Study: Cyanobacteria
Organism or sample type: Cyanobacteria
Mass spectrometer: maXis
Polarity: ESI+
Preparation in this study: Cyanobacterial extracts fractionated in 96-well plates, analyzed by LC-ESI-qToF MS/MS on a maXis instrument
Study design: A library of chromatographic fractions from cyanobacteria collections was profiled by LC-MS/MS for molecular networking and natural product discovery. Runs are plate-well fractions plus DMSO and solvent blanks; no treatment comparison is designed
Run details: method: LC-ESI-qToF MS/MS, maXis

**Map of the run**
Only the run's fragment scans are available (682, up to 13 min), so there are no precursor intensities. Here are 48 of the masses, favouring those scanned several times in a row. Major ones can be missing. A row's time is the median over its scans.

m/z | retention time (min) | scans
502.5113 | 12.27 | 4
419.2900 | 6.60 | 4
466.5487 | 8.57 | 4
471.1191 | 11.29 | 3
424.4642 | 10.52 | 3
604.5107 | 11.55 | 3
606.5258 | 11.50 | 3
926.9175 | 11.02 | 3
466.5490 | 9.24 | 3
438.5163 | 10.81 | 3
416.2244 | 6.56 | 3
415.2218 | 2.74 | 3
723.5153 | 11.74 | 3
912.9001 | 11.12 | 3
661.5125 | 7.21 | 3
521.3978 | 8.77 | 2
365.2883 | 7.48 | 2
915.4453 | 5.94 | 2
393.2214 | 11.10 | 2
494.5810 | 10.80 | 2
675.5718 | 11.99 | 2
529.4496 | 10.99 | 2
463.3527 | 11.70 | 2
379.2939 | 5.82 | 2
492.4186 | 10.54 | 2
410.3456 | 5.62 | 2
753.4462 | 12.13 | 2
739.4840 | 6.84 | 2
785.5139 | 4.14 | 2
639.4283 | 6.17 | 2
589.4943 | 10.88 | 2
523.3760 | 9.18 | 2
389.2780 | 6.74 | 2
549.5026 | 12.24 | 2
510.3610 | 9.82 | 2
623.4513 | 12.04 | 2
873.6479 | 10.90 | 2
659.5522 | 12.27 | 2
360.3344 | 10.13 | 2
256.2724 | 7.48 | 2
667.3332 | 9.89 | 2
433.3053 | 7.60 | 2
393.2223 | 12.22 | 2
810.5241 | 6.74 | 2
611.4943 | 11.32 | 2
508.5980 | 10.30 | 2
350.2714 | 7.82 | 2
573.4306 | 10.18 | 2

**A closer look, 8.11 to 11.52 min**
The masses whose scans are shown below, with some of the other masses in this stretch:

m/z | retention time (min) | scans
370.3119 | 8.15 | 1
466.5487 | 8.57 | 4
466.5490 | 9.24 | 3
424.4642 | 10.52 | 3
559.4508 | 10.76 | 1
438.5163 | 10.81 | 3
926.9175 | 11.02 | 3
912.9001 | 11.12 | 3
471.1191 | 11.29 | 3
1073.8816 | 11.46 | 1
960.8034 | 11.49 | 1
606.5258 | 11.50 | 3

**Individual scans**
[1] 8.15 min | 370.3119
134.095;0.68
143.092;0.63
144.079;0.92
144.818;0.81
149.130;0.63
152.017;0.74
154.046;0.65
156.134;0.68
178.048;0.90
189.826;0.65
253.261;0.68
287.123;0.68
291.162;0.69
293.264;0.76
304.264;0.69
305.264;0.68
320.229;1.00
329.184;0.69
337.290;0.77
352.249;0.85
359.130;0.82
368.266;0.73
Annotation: Best ion formula, uncertain: C25H40NO+. Another ion of the same compound would help confirm this.

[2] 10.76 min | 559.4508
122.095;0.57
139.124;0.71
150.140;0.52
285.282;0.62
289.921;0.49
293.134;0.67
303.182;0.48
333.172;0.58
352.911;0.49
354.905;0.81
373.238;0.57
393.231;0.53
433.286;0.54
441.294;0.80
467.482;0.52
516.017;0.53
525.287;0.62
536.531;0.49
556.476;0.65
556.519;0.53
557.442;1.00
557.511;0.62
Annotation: Best ion formula, uncertain: C34H64KO3+. Another ion of the same compound would help confirm this.

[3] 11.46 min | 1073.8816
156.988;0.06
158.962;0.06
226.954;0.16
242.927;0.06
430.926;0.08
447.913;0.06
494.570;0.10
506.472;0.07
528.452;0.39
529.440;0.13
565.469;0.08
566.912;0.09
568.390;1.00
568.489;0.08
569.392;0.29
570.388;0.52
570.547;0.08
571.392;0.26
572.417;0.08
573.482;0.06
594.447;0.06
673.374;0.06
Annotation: Best ion formula, uncertain: C68H122KO6+. Another ion of the same compound would help confirm this. Some main peaks are unassigned, so the spectrum may be mixed.

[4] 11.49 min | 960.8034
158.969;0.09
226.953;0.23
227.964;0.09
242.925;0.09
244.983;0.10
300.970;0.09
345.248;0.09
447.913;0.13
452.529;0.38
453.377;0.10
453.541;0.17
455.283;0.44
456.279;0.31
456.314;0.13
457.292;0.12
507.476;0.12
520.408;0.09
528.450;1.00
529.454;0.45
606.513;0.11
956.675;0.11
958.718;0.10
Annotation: Best ion formula, uncertain: C62H106NO6+. Confidence 0.74.
Peak assignments: 606.513 C37H68NO5+; 528.450 C38H58N+; 507.476 C33H63O3+; 456.314 C28H42NO4+; 456.279 C27H38NO5+; 455.283 C28H39O5+; 453.377 C31H49O2+

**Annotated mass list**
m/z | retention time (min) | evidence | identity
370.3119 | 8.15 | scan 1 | tentatively C25H40NO+
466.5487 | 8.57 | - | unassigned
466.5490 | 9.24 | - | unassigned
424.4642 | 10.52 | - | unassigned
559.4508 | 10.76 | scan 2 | tentatively C34H64KO3+
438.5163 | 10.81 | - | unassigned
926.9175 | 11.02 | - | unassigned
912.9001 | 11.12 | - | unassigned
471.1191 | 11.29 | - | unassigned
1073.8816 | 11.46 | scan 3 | tentatively C68H122KO6+ (the spectrum may be mixed)
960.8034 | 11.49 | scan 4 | tentatively C62H106NO6+
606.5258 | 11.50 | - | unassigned